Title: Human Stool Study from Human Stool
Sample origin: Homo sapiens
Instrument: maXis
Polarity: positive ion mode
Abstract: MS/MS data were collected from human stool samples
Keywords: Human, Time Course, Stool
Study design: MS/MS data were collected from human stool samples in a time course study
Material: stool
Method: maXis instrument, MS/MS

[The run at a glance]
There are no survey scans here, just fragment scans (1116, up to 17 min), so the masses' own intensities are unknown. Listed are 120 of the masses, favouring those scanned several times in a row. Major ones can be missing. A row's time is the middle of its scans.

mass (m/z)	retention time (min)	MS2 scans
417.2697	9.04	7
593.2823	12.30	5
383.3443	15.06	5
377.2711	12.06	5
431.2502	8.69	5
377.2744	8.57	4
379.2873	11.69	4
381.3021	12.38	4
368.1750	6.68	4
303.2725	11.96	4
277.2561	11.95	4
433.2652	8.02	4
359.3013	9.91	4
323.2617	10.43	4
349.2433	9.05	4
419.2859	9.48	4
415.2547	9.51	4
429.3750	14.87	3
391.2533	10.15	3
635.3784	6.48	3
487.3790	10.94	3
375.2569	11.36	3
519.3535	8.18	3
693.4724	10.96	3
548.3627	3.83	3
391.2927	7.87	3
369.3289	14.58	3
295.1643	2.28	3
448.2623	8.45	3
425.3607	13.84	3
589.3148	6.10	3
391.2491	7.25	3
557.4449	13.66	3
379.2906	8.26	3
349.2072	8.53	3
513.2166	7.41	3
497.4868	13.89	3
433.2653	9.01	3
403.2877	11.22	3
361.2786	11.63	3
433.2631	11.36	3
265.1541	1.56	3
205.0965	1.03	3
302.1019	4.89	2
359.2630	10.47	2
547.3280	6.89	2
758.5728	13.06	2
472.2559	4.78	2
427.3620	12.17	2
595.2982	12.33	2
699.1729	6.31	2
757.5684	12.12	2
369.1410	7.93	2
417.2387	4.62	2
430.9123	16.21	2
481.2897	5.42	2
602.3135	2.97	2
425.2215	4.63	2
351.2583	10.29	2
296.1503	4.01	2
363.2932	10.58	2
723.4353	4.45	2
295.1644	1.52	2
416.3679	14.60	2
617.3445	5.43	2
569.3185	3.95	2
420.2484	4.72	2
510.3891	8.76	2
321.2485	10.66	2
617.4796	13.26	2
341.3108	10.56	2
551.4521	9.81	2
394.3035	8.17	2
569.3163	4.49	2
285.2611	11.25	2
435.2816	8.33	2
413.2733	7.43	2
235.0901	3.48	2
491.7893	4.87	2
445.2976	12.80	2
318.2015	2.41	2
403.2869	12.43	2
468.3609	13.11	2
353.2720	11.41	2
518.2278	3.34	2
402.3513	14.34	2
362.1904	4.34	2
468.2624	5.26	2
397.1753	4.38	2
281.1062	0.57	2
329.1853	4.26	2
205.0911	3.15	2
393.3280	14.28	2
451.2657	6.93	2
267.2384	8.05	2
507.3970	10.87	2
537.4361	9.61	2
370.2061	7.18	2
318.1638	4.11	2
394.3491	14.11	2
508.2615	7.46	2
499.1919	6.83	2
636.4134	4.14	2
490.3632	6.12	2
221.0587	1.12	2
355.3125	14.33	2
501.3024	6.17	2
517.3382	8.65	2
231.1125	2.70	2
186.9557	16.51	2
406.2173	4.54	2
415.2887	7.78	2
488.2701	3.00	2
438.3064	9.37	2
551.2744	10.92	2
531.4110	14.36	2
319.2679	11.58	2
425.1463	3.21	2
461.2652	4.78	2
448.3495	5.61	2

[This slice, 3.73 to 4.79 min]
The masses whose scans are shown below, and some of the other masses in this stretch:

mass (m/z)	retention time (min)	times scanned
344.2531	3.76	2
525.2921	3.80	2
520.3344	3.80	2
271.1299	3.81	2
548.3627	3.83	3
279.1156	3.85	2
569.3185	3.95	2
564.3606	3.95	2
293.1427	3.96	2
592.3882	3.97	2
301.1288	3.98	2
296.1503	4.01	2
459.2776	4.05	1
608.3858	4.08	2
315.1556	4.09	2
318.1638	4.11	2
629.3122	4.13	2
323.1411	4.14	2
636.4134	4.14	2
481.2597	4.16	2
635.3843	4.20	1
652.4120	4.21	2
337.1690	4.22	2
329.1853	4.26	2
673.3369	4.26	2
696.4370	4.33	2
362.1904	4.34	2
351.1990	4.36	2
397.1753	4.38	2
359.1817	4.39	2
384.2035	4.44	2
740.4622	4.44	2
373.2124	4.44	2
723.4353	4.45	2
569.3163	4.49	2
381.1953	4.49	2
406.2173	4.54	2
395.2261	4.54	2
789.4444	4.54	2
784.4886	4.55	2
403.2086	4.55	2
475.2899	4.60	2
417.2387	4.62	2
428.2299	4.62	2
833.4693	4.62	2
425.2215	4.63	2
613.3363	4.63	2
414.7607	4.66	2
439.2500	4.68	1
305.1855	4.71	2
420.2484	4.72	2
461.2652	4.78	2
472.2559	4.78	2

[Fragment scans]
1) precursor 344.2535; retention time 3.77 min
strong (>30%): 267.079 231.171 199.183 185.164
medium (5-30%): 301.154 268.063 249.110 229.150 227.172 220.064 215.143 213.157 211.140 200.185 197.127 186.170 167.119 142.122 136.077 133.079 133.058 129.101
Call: Ion formula probably C17H34N3O4+. This scan alone may not settle the call. Some main peaks are unassigned, so the spectrum may be mixed.

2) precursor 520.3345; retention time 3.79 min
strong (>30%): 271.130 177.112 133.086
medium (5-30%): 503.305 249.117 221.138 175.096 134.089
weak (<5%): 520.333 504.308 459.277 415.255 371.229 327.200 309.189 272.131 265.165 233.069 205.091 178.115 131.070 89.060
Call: Likely undecaethylene glycol, OCCOCCOCCOCCOCCOCCOCCOCCOCCOCCOCCO (C22H46O12, [M+NH4]+). This scan alone may not settle the call. Estimated probability 0.79.
Structure candidates for C22H46O12 [M+NH4]+, most likely first:
- undecaethylene glycol, OCCOCCOCCOCCOCCOCCOCCOCCOCCOCCOCCO (0.79)
- not listed (0.21)
Peak formulas, by exact mass:
- m/z 133.086 C6H13O3+ from *CCOCCOCCO
- m/z 175.096 C8H15O4+
- m/z 177.112 C8H17O4+ from *CCOCCOCCOCCO
- m/z 221.138 C10H21O5+ from *CCOCCOCCOCCOCCO
- m/z 265.165 C12H25O6+ from *CCOCCOCCOCCOCCOCCO
- m/z 271.130 C17H19O3+
- m/z 503.305 C22H47O12+ (NH3 lost)
- m/z 520.333 precursor

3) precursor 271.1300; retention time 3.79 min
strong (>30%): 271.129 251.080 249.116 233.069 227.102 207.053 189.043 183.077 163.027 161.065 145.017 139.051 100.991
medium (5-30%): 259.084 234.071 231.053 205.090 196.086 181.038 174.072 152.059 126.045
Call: Reads as calcium adduct ion (CaC9H24N2O3Na+). Estimated probability 0.55.

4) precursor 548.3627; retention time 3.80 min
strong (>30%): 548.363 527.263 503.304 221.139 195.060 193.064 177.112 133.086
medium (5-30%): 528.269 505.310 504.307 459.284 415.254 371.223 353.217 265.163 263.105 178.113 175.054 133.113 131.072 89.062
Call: Precursor loses C2H7N to 503.304. Low-mass fragments fit 89.062 C4H9O2+. Formula: undetermined. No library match.

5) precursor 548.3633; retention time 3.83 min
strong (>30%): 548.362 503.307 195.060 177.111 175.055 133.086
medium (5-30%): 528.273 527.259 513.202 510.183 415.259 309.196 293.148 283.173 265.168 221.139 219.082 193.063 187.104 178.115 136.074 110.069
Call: Precursor loses C2H7N to 503.307. Formula: undetermined. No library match.

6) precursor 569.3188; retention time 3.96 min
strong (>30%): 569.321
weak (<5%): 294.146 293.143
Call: Ion formula probably C24H50NaO13+. This ion alone may not settle the call.

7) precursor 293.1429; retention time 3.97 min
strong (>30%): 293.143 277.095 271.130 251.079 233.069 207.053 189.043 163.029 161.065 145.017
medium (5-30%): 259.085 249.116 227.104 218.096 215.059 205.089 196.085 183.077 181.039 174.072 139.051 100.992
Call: Reads as calcium adduct ion (CaC15H25O3+). Estimated probability 0.55.

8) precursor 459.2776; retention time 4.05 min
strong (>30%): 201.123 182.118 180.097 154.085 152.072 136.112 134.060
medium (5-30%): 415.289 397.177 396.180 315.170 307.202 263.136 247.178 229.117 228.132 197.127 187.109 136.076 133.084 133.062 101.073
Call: Precursor loses CO2 to 415.289. Low-mass fragments fit 101.073 C4H9N2O+. Formula: undetermined. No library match.

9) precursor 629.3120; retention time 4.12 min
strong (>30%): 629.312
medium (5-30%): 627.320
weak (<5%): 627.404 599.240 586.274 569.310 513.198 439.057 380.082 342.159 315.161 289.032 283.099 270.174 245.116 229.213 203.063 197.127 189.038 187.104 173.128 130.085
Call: Ion formula probably C26H54KO14+. This ion alone may not settle the call.

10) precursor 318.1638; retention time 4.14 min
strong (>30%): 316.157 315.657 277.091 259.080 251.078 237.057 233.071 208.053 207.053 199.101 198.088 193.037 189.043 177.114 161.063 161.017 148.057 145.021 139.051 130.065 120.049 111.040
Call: Ion formula probably C13H24N3O6+. The call may need more than this one scan. Some main peaks are unassigned, so the spectrum may be mixed.

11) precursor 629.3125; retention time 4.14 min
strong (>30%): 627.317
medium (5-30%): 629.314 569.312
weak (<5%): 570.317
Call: Ion formula probably C26H54KO14+. This ion alone may not settle the call. Some main peaks are unassigned, so the spectrum may be mixed.

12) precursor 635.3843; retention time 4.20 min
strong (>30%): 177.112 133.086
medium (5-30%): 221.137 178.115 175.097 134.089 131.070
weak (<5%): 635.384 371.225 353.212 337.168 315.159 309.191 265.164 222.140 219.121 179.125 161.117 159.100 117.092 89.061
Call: Ion formula C28H59O15+; adduct and structure open. Estimated probability 1.00. Likely class: Organooxygen compounds.
Peak formulas, by exact mass:
- m/z 131.070 C6H11O3+
- m/z 133.086 C6H13O3+
- m/z 175.097 C8H15O4+
- m/z 177.112 C8H17O4+
- m/z 221.137 C10H21O5+
- m/z 635.384 precursor

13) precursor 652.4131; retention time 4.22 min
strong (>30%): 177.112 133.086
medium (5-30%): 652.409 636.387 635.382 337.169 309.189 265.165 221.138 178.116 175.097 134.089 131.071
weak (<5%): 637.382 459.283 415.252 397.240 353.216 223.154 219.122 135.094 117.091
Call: Likely HO-PEG14-OH, OCCOCCOCCOCCOCCOCCOCCOCCOCCOCCOCCOCCOCCOCCO (C28H58O15, [M+NH4]+). Estimated probability 0.84. Likely class: Organooxygen compounds.
Structure candidates for C28H58O15 [M+NH4]+, most likely first:
- HO-PEG14-OH, OCCOCCOCCOCCOCCOCCOCCOCCOCCOCCOCCOCCOCCOCCO (0.84)
- not listed (0.16)
Peak formulas, by exact mass:
- m/z 131.071 C6H11O3+
- m/z 133.086 C6H13O3+ from *CCOCCOCCO
- m/z 175.097 C8H15O4+
- m/z 177.112 C8H17O4+ from *CCOCCOCCOCCO
- m/z 221.138 C10H21O5+ from *CCOCCOCCOCCOCCO
- m/z 265.165 C12H25O6+ from *CCOCCOCCOCCOCCOCCO
- m/z 309.189 C14H29O7+ from *CCOCCOCCOCCOCCOCCOCCO
- m/z 635.382 C28H59O15+ (NH3 lost)
- m/z 652.409 precursor

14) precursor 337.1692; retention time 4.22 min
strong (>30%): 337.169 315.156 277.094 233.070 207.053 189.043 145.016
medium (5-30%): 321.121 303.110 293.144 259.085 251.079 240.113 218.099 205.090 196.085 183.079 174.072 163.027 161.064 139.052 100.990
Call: Reads as calcium adduct ion (CaC17H29O4+). Estimated probability 0.61.

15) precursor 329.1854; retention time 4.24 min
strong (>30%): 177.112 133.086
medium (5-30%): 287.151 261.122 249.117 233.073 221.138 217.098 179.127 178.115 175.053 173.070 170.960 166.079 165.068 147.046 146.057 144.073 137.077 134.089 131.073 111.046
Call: Precursor loses C5H8 to 261.122. Formula: undetermined. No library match.

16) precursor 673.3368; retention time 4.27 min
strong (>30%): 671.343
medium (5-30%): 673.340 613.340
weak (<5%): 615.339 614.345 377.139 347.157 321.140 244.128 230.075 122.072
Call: Comes out with scan 13, and together they fit one molecule, C28H58O15, as [M+NH4]+ there and [M+K]+ here. That would make the ion C28H58KO15+.

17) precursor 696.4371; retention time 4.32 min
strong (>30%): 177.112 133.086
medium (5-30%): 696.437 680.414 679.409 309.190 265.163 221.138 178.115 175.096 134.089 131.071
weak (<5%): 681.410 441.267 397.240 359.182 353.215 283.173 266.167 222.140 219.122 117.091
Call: Tentatively HO-PEG15-OH, OCCOCCOCCOCCOCCOCCOCCOCCOCCOCCOCCOCCOCCOCCOCCO (C30H62O16, [M+NH4]+). Estimated probability 0.70. Likely class: Organooxygen compounds.
Structure candidates for C30H62O16 [M+NH4]+, most likely first:
- HO-PEG15-OH, OCCOCCOCCOCCOCCOCCOCCOCCOCCOCCOCCOCCOCCOCCOCCO (0.70)
- not listed (0.30)
Peak formulas, by exact mass:
- m/z 131.071 C6H11O3+
- m/z 133.086 C6H13O3+
- m/z 175.096 C8H15O4+
- m/z 177.112 C8H17O4+
- m/z 221.138 C10H21O5+
- m/z 265.163 C12H25O6+
- m/z 309.190 C14H29O7+
- m/z 679.409 C30H63O16+ (NH3 lost)
- m/z 696.437 precursor

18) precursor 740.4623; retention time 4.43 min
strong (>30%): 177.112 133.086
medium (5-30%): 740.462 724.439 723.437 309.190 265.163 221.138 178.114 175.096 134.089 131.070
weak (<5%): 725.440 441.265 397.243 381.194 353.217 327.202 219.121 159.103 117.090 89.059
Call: Tentatively HO-PEG16-OH, OCCOCCOCCOCCOCCOCCOCCOCCOCCOCCOCCOCCOCCOCCOCCOCCO (C32H66O17, [M+NH4]+). Estimated probability 0.67. Likely class: Organooxygen compounds.
Structure candidates for C32H66O17 [M+NH4]+, most likely first:
- HO-PEG16-OH, OCCOCCOCCOCCOCCOCCOCCOCCOCCOCCOCCOCCOCCOCCOCCOCCO (0.67)
- not listed (0.33)
Peak formulas, by exact mass:
- m/z 131.070 C6H11O3+
- m/z 133.086 C6H13O3+
- m/z 175.096 C8H15O4+
- m/z 177.112 C8H17O4+
- m/z 219.121 C10H19O5+
- m/z 221.138 C10H21O5+
- m/z 265.163 C12H25O6+
- m/z 309.190 C14H29O7+
- m/z 353.217 C16H33O8+
- m/z 723.437 C32H67O17+ (NH3 lost)
- m/z 740.462 precursor

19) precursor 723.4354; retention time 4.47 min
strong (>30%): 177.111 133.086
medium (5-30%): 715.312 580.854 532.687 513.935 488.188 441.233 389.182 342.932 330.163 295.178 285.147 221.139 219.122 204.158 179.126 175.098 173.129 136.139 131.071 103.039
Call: Comes out with scan 18, and the two masses fit one molecule, C32H66O17, as [M+NH4]+ there and [M+H]+ here. Likely HO-PEG16-OH, OCCOCCOCCOCCOCCOCCOCCOCCOCCOCCOCCOCCOCCOCCOCCOCCO (C32H66O17, [M+H]+). Estimated probability 0.85.
Structure candidates for C32H66O17 [M+H]+, most likely first:
- HO-PEG16-OH, OCCOCCOCCOCCOCCOCCOCCOCCOCCOCCOCCOCCOCCOCCOCCOCCO (0.85)
- not listed (0.15)
Peak formulas, by exact mass:
- m/z 103.039 C4H7O3+
- m/z 131.071 C6H11O3+
- m/z 133.086 C6H13O3+ from *CCOCCOCCO
- m/z 175.098 C8H15O4+
- m/z 177.111 C8H17O4+ from *CCOCCOCCOCCO
- m/z 179.126 C8H19O4+ from *CCOCCOCCOCCO
- m/z 219.122 C10H19O5+
- m/z 221.139 C10H21O5+ from *CCOCCOCCOCCOCCO
- m/z 285.147 C18H21O3+
- m/z 295.178 C13H27O7+ from *COCCOCCOCCOCCOCCOCCO
- m/z 389.182 C18H29O9+

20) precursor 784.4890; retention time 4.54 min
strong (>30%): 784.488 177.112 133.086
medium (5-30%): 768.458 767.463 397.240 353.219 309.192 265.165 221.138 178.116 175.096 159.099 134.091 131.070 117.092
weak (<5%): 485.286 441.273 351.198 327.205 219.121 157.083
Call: Likely HO-PEG17-OH, OCCOCCOCCOCCOCCOCCOCCOCCOCCOCCOCCOCCOCCOCCOCCOCCOCCO (C34H70O18, [M+NH4]+). This scan alone may not settle the call. Estimated probability 0.71.
Structure candidates for C34H70O18 [M+NH4]+, most likely first:
- HO-PEG17-OH, OCCOCCOCCOCCOCCOCCOCCOCCOCCOCCOCCOCCOCCOCCOCCOCCOCCO (0.71)
- not listed (0.29)
Peak formulas, by exact mass:
- m/z 117.092 C6H13O2+
- m/z 131.070 C6H11O3+
- m/z 133.086 C6H13O3+ from *CCOCCOCCO
- m/z 175.096 C8H15O4+
- m/z 177.112 C8H17O4+ from *CCOCCOCCOCCO
- m/z 221.138 C10H21O5+ from *CCOCCOCCOCCOCCO
- m/z 265.165 C12H25O6+ from *CCOCCOCCOCCOCCOCCO
- m/z 309.192 C14H29O7+ from *CCOCCOCCOCCOCCOCCOCCO
- m/z 353.219 C16H33O8+ from *CCOCCOCCOCCOCCOCCOCCOCCO
- m/z 767.463 C34H71O18+ (NH3 lost)
- m/z 768.458 C33H70NO18+ (CH4 lost)
- m/z 784.488 precursor

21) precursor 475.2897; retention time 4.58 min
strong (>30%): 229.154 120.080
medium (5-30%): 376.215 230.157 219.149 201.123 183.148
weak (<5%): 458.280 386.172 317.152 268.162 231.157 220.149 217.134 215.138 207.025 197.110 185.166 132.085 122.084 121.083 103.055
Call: Ion C25H39N4O5+, likely [M+H]+ of C25H38N4O5; structure open. Estimated probability 0.94.
Structure candidates for C25H38N4O5 [M+H]+, most likely first:
- CCC(C)C(NC(=O)C1CCCN1C(=O)C(Cc1ccccc1)NC(=O)C(N)C(C)C)C(=O)O (in silico) (0.12)
- CC(C)CC(NC(=O)C1CCCN1C(=O)C(Cc1ccccc1)NC(=O)C(N)C(C)C)C(=O)O (in silico) (0.05)
- not listed (0.83)
Peak formulas, by exact mass:
- m/z 120.080 C8H10N+
- m/z 183.148 C10H19N2O+
- m/z 201.123 C9H17N2O3+
- m/z 219.149 C13H19N2O+
- m/z 229.154 C11H21N2O3+

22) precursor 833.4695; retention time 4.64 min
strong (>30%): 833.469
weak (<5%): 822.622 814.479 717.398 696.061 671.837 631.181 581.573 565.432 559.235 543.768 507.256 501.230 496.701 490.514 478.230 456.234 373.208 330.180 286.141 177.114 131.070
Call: Ion formula probably C36H74NaO19+. This ion alone may not settle the call.

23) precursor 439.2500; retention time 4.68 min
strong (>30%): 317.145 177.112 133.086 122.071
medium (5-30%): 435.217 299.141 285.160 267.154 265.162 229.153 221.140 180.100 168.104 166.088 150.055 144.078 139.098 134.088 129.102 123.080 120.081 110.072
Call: Low-mass fragments fit 120.081 C8H10N+. Often a marker: 120.081 (phenylalanine immonium); isomers are possible. Formula: undetermined. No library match.

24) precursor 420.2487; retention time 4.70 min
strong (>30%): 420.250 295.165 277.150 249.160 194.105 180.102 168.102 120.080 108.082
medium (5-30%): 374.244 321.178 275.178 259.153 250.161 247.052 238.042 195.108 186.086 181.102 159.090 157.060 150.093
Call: Ion formula probably C22H34N3O5+. This scan alone may not settle the call. Estimated probability 0.73.
Peak formulas, by exact mass:
- m/z 108.082 C7H10N+
- m/z 120.080 C8H10N+
- m/z 150.093 C9H12NO+
- m/z 157.060 C6H9N2O3+
- m/z 159.090 C10H11N2+
- m/z 168.102 C9H14NO2+
- m/z 180.102 C10H14NO2+
- m/z 181.102 C14H13+
- m/z 186.086 C7H12N3O3+
- m/z 249.160 C14H21N2O2+ (C8H13NO3 lost)
- m/z 259.153 C13H23O5+ (C9H11N3 lost)
- m/z 295.165 C15H23N2O4+ (C7H11NO lost)
- m/z 321.178 C17H25N2O4+ (C5H9NO lost)
- m/z 374.244 C21H32N3O3+ (CH2O2 lost)
- m/z 420.250 precursor

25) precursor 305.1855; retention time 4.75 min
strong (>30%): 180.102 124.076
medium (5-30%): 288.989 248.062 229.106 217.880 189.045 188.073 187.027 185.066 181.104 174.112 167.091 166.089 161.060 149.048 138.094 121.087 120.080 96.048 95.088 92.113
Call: Ion C17H25N2O3+, likely [M+H]+ of C17H24N2O3; structure open. This scan alone may not settle the call. Estimated probability 0.71.
Peak formulas, by exact mass:
- m/z 120.080 C8H10N+ (C9H15NO3 lost)
- m/z 121.087 C5H13O3+ (C12H12N2 lost)
- m/z 124.076 C7H10NO+ (C10H15NO2 lost)
- m/z 161.060 C10H9O2+ (C7H16N2O lost)
- m/z 174.112 C8H16NO3+ (C9H9N lost)
- m/z 180.102 C10H14NO2+ (C7H11NO lost)
- m/z 188.073 C11H10NO2+ (C6H15NO lost)

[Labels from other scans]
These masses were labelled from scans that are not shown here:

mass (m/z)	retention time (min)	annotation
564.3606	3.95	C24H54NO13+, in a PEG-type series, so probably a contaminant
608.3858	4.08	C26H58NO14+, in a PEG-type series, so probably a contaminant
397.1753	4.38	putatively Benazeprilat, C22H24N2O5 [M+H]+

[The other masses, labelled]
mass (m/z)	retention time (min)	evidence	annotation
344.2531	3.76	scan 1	tentatively C17H34N3O4+ (the spectrum may be mixed)
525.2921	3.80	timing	probably [M+Na]+ of the molecule that gives 520.3344 (likely undecaethylene glycol), usually a lab contaminant
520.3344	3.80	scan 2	likely undecaethylene glycol, C22H46O12 [M+NH4]+, usually a lab contaminant
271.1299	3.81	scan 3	probably a calcium adduct ion, in a PEG-type series, so probably a contaminant
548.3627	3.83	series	likely an ethoxylated polymer, one of a series with steps of C2H4O
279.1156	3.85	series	likely an ethoxylated polymer, one of a series with steps of C2H4O
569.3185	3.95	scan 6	tentatively C24H50NaO13+, in a PEG-type series, so probably a contaminant
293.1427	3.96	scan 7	probably a calcium adduct ion, in a PEG-type series, so probably a contaminant
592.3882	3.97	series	likely an ethoxylated polymer, one of a series with steps of C2H4O
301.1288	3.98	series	likely an ethoxylated polymer, one of a series with steps of C2H4O
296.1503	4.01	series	likely an ethoxylated polymer, one of a series with steps of C2H4O
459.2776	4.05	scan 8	unknown
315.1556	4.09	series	likely an ethoxylated polymer, one of a series with steps of C2H4O
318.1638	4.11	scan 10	tentatively C13H24N3O6+ (the spectrum may be mixed)
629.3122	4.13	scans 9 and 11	tentatively C26H54KO14+, in a PEG-type series, so probably a contaminant
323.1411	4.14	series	likely an ethoxylated polymer, one of a series with steps of C2H4O
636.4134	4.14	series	likely an ethoxylated polymer, one of a series with steps of C2H4O
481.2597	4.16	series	likely an ethoxylated polymer, one of a series with steps of C2H4O
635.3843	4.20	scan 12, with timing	probably [M+H]+ of the molecule that gives 652.4120 (likely HO-PEG14-OH), usually a lab contaminant
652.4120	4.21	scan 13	likely HO-PEG14-OH, C28H58O15 [M+NH4]+, usually a lab contaminant
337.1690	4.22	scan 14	probably a calcium adduct ion, in a PEG-type series, so probably a contaminant
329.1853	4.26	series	likely an ethoxylated polymer, one of a series with steps of C2H4O
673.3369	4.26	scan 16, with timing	probably [M+K]+ of the molecule that gives 652.4120 (likely HO-PEG14-OH), usually a lab contaminant
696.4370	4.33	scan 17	tentatively HO-PEG15-OH, C30H62O16 [M+NH4]+, usually a lab contaminant
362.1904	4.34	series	likely an ethoxylated polymer, one of a series with steps of C2H4O
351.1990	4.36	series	likely an ethoxylated polymer, one of a series with steps of C2H4O
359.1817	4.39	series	likely an ethoxylated polymer, one of a series with steps of C2H4O
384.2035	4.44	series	likely an ethoxylated polymer, one of a series with steps of C2H4O
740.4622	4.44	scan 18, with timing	probably [M+NH4]+ of the molecule that gives 723.4353 (likely HO-PEG16-OH), usually a lab contaminant
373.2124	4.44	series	likely an ethoxylated polymer, one of a series with steps of C2H4O
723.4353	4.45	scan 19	likely HO-PEG16-OH, C32H66O17 [M+H]+, usually a lab contaminant
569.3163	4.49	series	likely an ethoxylated polymer, one of a series with steps of C2H4O
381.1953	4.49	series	likely an ethoxylated polymer, one of a series with steps of C2H4O
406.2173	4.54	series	likely an ethoxylated polymer, one of a series with steps of C2H4O
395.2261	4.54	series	likely an ethoxylated polymer, one of a series with steps of C2H4O
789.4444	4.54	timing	probably [M+Na]+ of the molecule that gives 784.4886 (likely HO-PEG17-OH), usually a lab contaminant
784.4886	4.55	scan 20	likely HO-PEG17-OH, C34H70O18 [M+NH4]+, usually a lab contaminant
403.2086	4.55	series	likely an ethoxylated polymer, one of a series with steps of C2H4O
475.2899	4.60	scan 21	probably C25H38N4O5 [M+H]+
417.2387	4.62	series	likely an ethoxylated polymer, one of a series with steps of C2H4O
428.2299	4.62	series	likely an ethoxylated polymer, one of a series with steps of C2H4O
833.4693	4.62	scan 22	tentatively C36H74NaO19+
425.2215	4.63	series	likely an ethoxylated polymer, one of a series with steps of C2H4O
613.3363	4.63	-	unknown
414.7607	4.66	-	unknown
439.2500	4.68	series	likely an ethoxylated polymer, one of a series with steps of C2H4O
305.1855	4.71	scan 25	probably C17H24N2O3 [M+H]+
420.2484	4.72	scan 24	tentatively C22H34N3O5+
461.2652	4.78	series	likely an ethoxylated polymer, one of a series with steps of C2H4O
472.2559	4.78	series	likely an ethoxylated polymer, one of a series with steps of C2H4O

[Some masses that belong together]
- At 3.80 min, 2 masses probably come from one molecule, likely undecaethylene glycol (C22H46O12), usually a lab contaminant: 520.3344 [M+NH4]+ and 525.2921 [M+Na]+.
- At 4.21 min, 3 masses probably come from one molecule, likely HO-PEG14-OH (C28H58O15), usually a lab contaminant: 652.4120 [M+NH4]+, 635.3843 [M+H]+ and 673.3369 [M+K]+.
- At 4.45 min, 2 masses probably come from one molecule, likely HO-PEG16-OH (C32H66O17), usually a lab contaminant: 723.4353 [M+H]+ and 740.4622 [M+NH4]+.
- At 4.55 min, 2 masses probably come from one molecule, likely HO-PEG17-OH (C34H70O18), usually a lab contaminant: 784.4886 [M+NH4]+ and 789.4444 [M+Na]+.